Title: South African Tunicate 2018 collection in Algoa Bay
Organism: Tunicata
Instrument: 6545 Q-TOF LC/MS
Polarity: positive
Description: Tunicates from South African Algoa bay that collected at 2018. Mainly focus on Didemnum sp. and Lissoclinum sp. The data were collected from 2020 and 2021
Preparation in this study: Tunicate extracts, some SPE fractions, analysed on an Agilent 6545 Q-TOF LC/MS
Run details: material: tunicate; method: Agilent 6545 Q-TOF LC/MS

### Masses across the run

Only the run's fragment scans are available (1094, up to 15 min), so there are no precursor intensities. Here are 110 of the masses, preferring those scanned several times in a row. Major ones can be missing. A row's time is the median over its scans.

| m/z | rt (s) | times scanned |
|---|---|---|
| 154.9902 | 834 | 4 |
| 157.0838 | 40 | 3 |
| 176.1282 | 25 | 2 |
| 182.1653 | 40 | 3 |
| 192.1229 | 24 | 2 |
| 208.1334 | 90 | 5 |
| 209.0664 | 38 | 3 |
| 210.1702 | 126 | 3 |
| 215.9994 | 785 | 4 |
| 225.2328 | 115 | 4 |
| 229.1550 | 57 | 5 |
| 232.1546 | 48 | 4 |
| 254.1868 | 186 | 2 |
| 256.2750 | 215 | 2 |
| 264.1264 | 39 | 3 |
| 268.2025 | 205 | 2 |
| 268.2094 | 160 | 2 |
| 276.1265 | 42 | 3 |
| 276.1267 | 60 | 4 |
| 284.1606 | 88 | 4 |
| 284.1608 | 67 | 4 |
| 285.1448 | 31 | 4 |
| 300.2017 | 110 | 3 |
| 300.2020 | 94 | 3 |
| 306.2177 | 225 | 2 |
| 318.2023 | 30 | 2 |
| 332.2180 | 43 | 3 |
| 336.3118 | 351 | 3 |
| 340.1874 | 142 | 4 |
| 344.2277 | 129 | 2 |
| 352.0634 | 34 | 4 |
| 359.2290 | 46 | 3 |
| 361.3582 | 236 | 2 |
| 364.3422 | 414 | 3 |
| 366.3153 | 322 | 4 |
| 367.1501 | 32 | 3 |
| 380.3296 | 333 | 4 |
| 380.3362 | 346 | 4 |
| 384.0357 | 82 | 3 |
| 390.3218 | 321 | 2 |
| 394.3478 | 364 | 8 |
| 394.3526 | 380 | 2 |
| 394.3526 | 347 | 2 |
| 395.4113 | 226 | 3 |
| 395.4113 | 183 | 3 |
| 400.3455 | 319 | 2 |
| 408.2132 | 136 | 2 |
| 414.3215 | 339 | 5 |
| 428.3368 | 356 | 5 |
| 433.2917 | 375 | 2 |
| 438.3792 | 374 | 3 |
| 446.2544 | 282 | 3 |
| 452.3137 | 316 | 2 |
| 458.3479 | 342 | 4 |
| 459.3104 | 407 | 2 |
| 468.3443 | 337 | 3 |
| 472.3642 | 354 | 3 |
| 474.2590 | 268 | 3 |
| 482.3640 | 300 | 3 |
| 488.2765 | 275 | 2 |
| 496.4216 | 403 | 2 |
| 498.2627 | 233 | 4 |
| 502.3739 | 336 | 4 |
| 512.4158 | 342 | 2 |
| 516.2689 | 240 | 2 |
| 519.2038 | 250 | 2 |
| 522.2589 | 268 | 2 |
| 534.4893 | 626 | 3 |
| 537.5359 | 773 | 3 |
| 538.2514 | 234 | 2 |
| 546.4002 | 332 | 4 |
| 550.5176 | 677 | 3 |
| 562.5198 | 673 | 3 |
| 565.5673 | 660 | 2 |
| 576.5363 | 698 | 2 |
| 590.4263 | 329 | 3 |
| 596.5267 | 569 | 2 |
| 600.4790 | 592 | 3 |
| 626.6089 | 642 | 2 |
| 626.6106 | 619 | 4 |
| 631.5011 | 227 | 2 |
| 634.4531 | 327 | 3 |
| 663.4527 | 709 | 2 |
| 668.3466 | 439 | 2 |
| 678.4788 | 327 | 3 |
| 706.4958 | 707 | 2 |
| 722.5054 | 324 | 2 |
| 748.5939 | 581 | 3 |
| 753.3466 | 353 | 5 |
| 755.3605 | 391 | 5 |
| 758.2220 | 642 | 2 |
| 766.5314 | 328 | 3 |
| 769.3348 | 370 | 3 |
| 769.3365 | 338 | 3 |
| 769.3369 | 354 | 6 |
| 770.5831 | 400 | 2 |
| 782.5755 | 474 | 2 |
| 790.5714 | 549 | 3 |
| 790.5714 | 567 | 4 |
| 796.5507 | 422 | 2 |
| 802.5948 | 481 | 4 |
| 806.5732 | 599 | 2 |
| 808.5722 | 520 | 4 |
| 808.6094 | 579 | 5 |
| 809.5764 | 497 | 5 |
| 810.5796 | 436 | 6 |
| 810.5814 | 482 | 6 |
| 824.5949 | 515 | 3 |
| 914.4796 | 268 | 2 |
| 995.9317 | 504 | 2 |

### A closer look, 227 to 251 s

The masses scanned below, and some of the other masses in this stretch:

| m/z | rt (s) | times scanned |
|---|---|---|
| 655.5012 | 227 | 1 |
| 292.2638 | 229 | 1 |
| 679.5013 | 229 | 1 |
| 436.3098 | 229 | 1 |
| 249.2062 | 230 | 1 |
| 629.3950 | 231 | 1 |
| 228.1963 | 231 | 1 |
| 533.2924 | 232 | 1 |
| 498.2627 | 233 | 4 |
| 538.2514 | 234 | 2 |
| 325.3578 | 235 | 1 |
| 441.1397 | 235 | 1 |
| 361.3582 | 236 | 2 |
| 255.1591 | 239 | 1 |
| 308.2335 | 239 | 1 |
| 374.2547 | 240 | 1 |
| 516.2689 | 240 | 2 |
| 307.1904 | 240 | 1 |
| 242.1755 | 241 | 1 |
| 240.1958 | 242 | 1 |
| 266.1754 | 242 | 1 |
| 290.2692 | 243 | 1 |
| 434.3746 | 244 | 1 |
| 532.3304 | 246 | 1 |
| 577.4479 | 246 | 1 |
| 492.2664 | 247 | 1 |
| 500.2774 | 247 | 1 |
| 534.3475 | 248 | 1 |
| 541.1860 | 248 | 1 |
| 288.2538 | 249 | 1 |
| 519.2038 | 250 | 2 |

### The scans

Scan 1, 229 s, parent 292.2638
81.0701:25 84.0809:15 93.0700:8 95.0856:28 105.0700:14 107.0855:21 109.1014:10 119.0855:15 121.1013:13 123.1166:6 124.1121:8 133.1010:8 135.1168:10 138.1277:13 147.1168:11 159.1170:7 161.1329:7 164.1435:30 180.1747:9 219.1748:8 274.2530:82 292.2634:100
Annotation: Composition C19H34NO+; not identified further.
Annotated peaks:
- 292.2634 precursor
- 274.2530 C19H32N+
- 219.1748 C15H23O+
- 180.1747 C12H22N+
- 164.1435 C11H18N+
- 161.1329 C12H17+
- 159.1170 C12H15+
- 147.1168 C11H15+
- 138.1277 C9H16N+
- 135.1168 C10H15+
- 133.1010 C10H13+
- 124.1121 C8H14N+
- 123.1166 C9H15+
- 121.1013 C9H13+
- 119.0855 C9H11+
- 109.1014 C8H13+
- 107.0855 C8H11+
- 105.0700 C8H9+
- 95.0856 C7H11+
- 93.0700 C7H9+
- 84.0809 C5H10N+
- 81.0701 C6H9+

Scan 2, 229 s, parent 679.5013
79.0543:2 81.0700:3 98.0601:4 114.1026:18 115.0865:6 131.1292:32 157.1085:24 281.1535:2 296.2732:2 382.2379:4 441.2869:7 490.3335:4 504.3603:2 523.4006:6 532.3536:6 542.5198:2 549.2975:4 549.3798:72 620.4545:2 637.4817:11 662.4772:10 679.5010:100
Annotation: Precursor loses NH3 to 662.4772. Small ions: 131.1292 C5H15N4+, 115.0865 C5H11N2O+. Formula candidates: C37H67N4O7+ 0.47. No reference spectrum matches.

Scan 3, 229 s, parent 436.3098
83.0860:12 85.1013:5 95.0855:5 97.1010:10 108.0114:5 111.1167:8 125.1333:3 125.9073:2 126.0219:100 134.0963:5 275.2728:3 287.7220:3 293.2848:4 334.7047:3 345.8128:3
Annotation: C22H46NO5S+; most likely C22H45NO5S as [M+H]+. No structure assigned.
Chance of each structure for C22H45NO5S [M+H]+:
- CCCCCCCCCCCCCCCCCCC(O)C(=O)NCCS(=O)(=O)O (in silico), p=0.11
- CCCCCCCCCCCCCCCCCC(O)CC(=O)NCCS(=O)(=O)O (in silico), p=0.05
- O=C(CCCCCCCCCCCCCCCCCCCO)NCCS(=O)(=O)O (in silico), p=0.03
- something else, p=0.81
Annotated peaks:
- 134.0963 C9H12N+
- 126.0219 C2H8NO3S+
- 111.1167 C8H15+
- 108.0114 C2H6NO2S+
- 97.1010 C7H13+
- 95.0855 C7H11+
- 85.1013 C6H13+
- 83.0860 C6H11+

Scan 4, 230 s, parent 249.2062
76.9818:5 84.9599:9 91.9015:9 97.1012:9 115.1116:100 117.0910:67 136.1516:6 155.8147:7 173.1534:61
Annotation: C13H29O4+; most likely C13H28O4 as [M+H]+. No structure assigned.
Annotated peaks:
- 173.1534 C10H21O2+
- 117.0910 C6H13O2+
- 115.1116 C7H15O+
- 97.1012 C7H13+

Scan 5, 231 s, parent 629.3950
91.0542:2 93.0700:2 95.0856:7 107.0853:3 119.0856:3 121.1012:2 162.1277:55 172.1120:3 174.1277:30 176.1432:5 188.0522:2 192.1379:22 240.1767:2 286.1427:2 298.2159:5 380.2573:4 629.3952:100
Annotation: Small ions: 174.1277 C12H16N+, 172.1120 C12H14N+, 162.1277 C11H16N+, 119.0856 C9H11+, 107.0853 C8H11+, 95.0856 C7H11+. No confident formula. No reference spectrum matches.

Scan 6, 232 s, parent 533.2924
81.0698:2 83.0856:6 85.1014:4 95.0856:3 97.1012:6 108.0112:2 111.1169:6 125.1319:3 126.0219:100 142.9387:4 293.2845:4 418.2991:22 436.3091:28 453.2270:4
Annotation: Small ions: 111.1169 C8H15+, 97.1012 C7H13+, 83.0856 C6H11+. No confident formula. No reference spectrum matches.

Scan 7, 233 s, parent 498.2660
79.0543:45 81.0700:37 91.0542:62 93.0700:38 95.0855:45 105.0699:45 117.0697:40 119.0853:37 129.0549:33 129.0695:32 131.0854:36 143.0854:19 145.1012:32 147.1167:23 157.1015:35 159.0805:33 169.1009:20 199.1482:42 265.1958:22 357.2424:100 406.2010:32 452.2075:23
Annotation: Tentatively the lipid LPE 20:6 (C25H40NO7P, [M+H]+).
Annotated peaks:
- 406.2010 C18H33NO7P+
- 357.2424 C23H33O3+
- 265.1958 C20H25+
- 199.1482 C15H19+
- 169.1009 C13H13+
- 159.0805 C11H11O+
- 157.1015 C12H13+
- 147.1167 C11H15+
- 145.1012 C11H13+
- 143.0854 C11H11+
- 131.0854 C10H11+
- 129.0695 C10H9+
- 129.0549 C6H9O3+
- 119.0853 C9H11+
- 117.0697 C9H9+
- 105.0699 C8H9+
- 95.0855 C7H11+
- 93.0700 C7H9+
- 91.0542 C7H7+
- 81.0700 C6H9+
- 79.0543 C6H7+

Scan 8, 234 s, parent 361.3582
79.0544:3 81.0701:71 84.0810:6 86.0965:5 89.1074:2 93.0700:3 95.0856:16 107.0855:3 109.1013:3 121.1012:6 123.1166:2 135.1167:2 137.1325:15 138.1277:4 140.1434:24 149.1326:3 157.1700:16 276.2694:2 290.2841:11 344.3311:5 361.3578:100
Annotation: C24H45N2+; most likely C24H44N2 as [M+H]+. No structure assigned.
Chance of each structure for C24H44N2 [M+H]+:
- CC(C)=CCCC(C)=CCCC(C)=CCN(CC=C(C)C)CCCCN (in silico), p=0.21
- something else, p=0.79
Annotated peaks:
- 361.3578 precursor
- 344.3311 C24H42N+
- 290.2841 C20H36N+
- 157.1700 C9H21N2+
- 149.1326 C11H17+
- 140.1434 C9H18N+
- 138.1277 C9H16N+
- 137.1325 C10H17+
- 121.1012 C9H13+
- 109.1013 C8H13+
- 95.0856 C7H11+
- 93.0700 C7H9+
- 86.0965 C5H12N+
- 84.0810 C5H10N+
- 81.0701 C6H9+

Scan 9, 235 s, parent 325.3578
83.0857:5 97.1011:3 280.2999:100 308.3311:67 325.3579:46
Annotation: [M+H]+ of C21H44N2; a weak lead is N-Oleyl-1,3-propanediamine, CCCCCCCCC=CCCCCCCCCNCCCN or something close to it. Likely class: Organonitrogen compounds.
Annotated peaks:
- 325.3579 precursor
- 308.3311 C21H42N+
- 280.2999 C19H38N+
- 83.0857 C6H11+

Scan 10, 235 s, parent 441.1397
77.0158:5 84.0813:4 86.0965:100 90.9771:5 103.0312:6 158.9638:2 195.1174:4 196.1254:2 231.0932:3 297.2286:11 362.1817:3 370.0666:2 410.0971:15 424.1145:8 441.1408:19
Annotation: Precursor loses CH5N to 410.0971. Small ions: 86.0965 C5H12N+. No confident formula. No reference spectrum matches.

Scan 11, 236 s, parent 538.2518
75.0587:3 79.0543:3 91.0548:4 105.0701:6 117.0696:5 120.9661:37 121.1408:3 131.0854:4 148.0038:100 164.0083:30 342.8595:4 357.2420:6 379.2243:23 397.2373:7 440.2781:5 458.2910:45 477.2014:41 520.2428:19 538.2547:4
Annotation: Tentatively the lipid PE 20:4 (C25H42NO8P, [M+Na]+). This scan alone may not settle the call.
Annotated peaks:
- 538.2547 precursor
- 520.2428 C25H40NNaO7P+
- 477.2014 C23H35NaO7P+
- 440.2781 C25H39NNaO4+
- 164.0083 C2H8NNaO4P+
- 117.0696 C9H9+
- 105.0701 C8H9+

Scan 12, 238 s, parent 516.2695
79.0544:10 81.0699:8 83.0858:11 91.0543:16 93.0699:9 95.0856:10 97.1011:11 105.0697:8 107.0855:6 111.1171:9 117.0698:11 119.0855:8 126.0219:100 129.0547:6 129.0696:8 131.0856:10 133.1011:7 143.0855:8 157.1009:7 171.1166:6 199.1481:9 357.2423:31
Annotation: Small ions: 171.1166 C13H15+, 157.1009 C12H13+, 143.0855 C11H11+, 133.1011 C10H13+, 131.0856 C10H11+, 129.0696 C10H9+, 119.0855 C9H11+, 117.0698 C9H9+, 111.1171 C8H15+, 107.0855 C8H11+, 105.0697 C8H9+, 97.1011 C7H13+, 95.0856 C7H11+, 93.0699 C7H9+, 91.0543 C7H7+, 83.0858 C6H11+, 81.0699 C6H9+, 79.0544 C6H7+. No confident formula. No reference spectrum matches.

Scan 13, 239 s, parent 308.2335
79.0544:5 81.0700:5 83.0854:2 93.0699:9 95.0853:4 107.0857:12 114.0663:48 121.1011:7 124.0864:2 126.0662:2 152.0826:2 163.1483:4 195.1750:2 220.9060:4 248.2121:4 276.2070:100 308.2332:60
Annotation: Precursor loses CH4O to 276.2070. Small ions: 121.1011 C9H13+, 107.0857 C8H11+, 93.0699 C7H9+, 81.0700 C6H9+, 79.0544 C6H7+. Formula candidates: C17H30N3O2+ 0.31. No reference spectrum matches.

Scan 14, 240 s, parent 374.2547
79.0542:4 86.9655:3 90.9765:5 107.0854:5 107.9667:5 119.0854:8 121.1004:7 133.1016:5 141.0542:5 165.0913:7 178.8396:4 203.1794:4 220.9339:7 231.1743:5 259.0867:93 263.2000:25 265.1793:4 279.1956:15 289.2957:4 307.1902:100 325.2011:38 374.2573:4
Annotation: C19H36NO6+; most likely C19H32O6 as [M+NH4]+. No structure assigned.
Annotated peaks:
- 374.2573 precursor
- 325.2011 C18H29O5+
- 307.1902 C18H27O4+
- 279.1956 C17H27O3+
- 265.1793 C16H25O3+
- 263.2000 C17H27O2+
- 231.1743 C16H23O+
- 203.1794 C15H23+
- 165.0913 C10H13O2+
- 141.0542 C7H9O3+
- 133.1016 C10H13+
- 121.1004 C9H13+
- 119.0854 C9H11+
- 107.0854 C8H11+

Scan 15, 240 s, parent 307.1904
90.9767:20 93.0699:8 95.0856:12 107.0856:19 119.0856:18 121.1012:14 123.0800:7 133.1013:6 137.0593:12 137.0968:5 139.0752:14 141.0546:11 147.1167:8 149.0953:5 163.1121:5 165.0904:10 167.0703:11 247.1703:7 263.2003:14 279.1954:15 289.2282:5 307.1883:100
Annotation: Composition C18H27O4+; not identified further.
Annotated peaks:
- 307.1883 precursor
- 279.1954 C17H27O3+
- 263.2003 C17H27O2+
- 247.1703 C16H23O2+
- 167.0703 C9H11O3+
- 165.0904 C10H13O2+
- 163.1121 C11H15O+
- 149.0953 C10H13O+
- 147.1167 C11H15+
- 141.0546 C7H9O3+
- 139.0752 C8H11O2+
- 137.0968 C9H13O+
- 137.0593 C8H9O2+
- 133.1013 C10H13+
- 123.0800 C8H11O+
- 121.1012 C9H13+
- 119.0856 C9H11+
- 107.0856 C8H11+
- 95.0856 C7H11+
- 93.0699 C7H9+

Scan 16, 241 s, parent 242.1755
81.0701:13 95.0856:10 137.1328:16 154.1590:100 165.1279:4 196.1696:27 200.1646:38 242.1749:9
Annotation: C13H24NO3+; most likely C13H23NO3 as [M+H]+. No structure assigned. Likely class: Carboxylic acids and derivatives.
Chance of each structure for C13H23NO3 [M+H]+:
- C=CCCCCCCCC(NC(C)=O)C(=O)O (in silico), p=0.18
- 1-acetamido-4-tert-butylcyclohexane-1-carboxylic acid, CC(=O)NC1(C(=O)O)CCC(C(C)(C)C)CC1, p=0.06
- something else, p=0.76
Annotated peaks:
- 242.1749 precursor
- 200.1646 C11H22NO2+
- 196.1696 C12H22NO+
- 154.1590 C10H20N+
- 137.1328 C10H17+
- 95.0856 C7H11+
- 81.0701 C6H9+

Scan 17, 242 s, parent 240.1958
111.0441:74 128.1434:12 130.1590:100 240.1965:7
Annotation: C14H26NO2+; most likely C14H25NO2 as [M+H]+. No structure assigned.
Chance of each structure for C14H25NO2 [M+H]+:
- [5-[(octylamino)methyl]furan-2-yl]methanol, CCCCCCCCNCc1ccc(CO)o1, p=0.45
- [5-[(dibutylamino)methyl]furan-2-yl]methanol, CCCCN(CCCC)Cc1ccc(CO)o1, p=0.24
- [5-[[bis(2-methylpropyl)amino]methyl]furan-2-yl]methanol, CC(C)CN(Cc1ccc(CO)o1)CC(C)C, p=0.04
- something else, p=0.27
Annotated peaks:
- 240.1965 precursor
- 130.1590 C8H20N+
- 128.1434 C8H18N+
- 111.0441 C6H7O2+

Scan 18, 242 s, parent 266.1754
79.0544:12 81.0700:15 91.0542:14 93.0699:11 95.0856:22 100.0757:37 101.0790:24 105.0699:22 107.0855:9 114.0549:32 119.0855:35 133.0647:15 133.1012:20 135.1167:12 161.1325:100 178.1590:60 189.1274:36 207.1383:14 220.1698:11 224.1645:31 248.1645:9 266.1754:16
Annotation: Composition C15H24NO3+; not identified further.
Annotated peaks:
- 266.1754 precursor
- 248.1645 C15H22NO2+
- 224.1645 C13H22NO2+
- 220.1698 C14H22NO+
- 207.1383 C13H19O2+
- 189.1274 C13H17O+
- 178.1590 C12H20N+
- 161.1325 C12H17+
- 135.1167 C10H15+
- 133.1012 C10H13+
- 133.0647 C9H9O+
- 119.0855 C9H11+
- 114.0549 C5H8NO2+
- 107.0855 C8H11+
- 105.0699 C8H9+
- 100.0757 C5H10NO+
- 95.0856 C7H11+
- 93.0699 C7H9+
- 91.0542 C7H7+
- 81.0700 C6H9+
- 79.0544 C6H7+

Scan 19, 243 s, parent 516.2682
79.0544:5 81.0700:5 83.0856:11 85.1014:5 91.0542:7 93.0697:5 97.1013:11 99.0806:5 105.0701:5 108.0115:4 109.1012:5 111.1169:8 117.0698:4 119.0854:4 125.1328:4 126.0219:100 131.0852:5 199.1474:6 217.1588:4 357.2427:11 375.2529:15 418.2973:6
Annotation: Small ions: 131.0852 C10H11+, 111.1169 C8H15+, 97.1013 C7H13+, 93.0697 C7H9+, 91.0542 C7H7+, 85.1014 C6H13+, 83.0856 C6H11+, 81.0700 C6H9+, 79.0544 C6H7+. No confident formula. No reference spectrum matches.

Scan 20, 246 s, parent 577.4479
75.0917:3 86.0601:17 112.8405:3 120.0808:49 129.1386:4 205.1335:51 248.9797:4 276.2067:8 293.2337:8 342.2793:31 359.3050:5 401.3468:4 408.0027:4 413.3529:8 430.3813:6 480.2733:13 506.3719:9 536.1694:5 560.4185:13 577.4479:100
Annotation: Precursor loses NH3 to 560.4185. Small ions: 129.1386 C7H17N2+, 120.0808 C8H10N+, 86.0601 C4H8NO+, 75.0917 C3H11N2+. Formula candidates: C36H57N4O2+ 0.33. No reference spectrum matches.

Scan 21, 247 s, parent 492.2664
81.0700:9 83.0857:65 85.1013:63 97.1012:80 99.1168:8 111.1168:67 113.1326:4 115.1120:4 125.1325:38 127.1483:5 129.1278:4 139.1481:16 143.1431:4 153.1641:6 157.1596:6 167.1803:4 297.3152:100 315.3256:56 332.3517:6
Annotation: Small ions: 157.1596 C10H21O+, 153.1641 C11H21+, 139.1481 C10H19+, 127.1483 C9H19+, 125.1325 C9H17+, 111.1168 C8H15+, 99.1168 C7H15+, 97.1012 C7H13+, 85.1013 C6H13+, 83.0857 C6H11+, 81.0700 C6H9+. No confident formula. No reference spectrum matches.

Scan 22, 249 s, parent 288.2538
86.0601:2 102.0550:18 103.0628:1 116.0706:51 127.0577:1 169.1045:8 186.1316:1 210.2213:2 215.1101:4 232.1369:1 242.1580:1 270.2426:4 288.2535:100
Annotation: [M+H]+ of C16H33NO3; a weak lead is 2-(dodecylamino)-3-hydroxybutanoic acid, CCCCCCCCCCCCNC(C(=O)O)C(C)O or something close to it.
Annotated peaks:
- 288.2535 precursor
- 270.2426 C16H32NO2+
- 116.0706 C5H10NO2+
- 102.0550 C4H8NO2+

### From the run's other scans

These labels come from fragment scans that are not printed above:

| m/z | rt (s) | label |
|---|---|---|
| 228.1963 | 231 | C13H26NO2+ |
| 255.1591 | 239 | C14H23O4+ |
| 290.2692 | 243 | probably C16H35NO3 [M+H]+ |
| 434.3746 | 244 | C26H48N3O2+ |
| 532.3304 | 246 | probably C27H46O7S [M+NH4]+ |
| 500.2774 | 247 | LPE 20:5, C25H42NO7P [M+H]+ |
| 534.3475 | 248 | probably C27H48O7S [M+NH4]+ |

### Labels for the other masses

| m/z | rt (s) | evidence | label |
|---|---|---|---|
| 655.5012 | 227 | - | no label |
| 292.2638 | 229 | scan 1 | C19H34NO+ |
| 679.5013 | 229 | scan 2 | no label |
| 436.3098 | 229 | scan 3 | probably C22H45NO5S [M+H]+ |
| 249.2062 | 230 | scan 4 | probably C13H28O4 [M+H]+ |
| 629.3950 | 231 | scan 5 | no label |
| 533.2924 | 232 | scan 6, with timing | probably [M+NH4]+ of the molecule that gives 538.2514 (tentatively PE 20:4) |
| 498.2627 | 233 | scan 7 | tentatively LPE 20:6, C25H40NO7P [M+H]+ |
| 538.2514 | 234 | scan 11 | tentatively PE 20:4, C25H42NO8P [M+Na]+ |
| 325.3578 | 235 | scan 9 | tentatively N-Oleyl-1,3-propanediamine or an isomer, C21H44N2 [M+H]+, usually a lab contaminant |
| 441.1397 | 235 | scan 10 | no label |
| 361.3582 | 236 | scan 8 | probably C24H44N2 [M+H]+ |
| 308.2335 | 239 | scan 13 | no label |
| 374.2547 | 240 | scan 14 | probably C19H32O6 [M+NH4]+ |
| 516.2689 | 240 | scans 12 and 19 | no label |
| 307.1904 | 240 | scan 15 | C18H27O4+ |
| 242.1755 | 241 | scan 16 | probably C13H23NO3 [M+H]+ |
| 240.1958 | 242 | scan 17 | probably C14H25NO2 [M+H]+ |
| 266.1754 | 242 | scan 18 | C15H24NO3+ |
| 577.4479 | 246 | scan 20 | no label |
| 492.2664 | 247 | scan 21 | no label |
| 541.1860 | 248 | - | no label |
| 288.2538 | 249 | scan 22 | tentatively 2-(dodecylamino)-3-hydroxybutanoic acid or an isomer, C16H33NO3 [M+H]+ |
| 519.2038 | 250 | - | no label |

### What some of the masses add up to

- At 234 s, 2 masses probably come from one molecule, tentatively PE 20:4 (C25H42NO8P): 538.2514 [M+Na]+ and 533.2924 [M+NH4]+.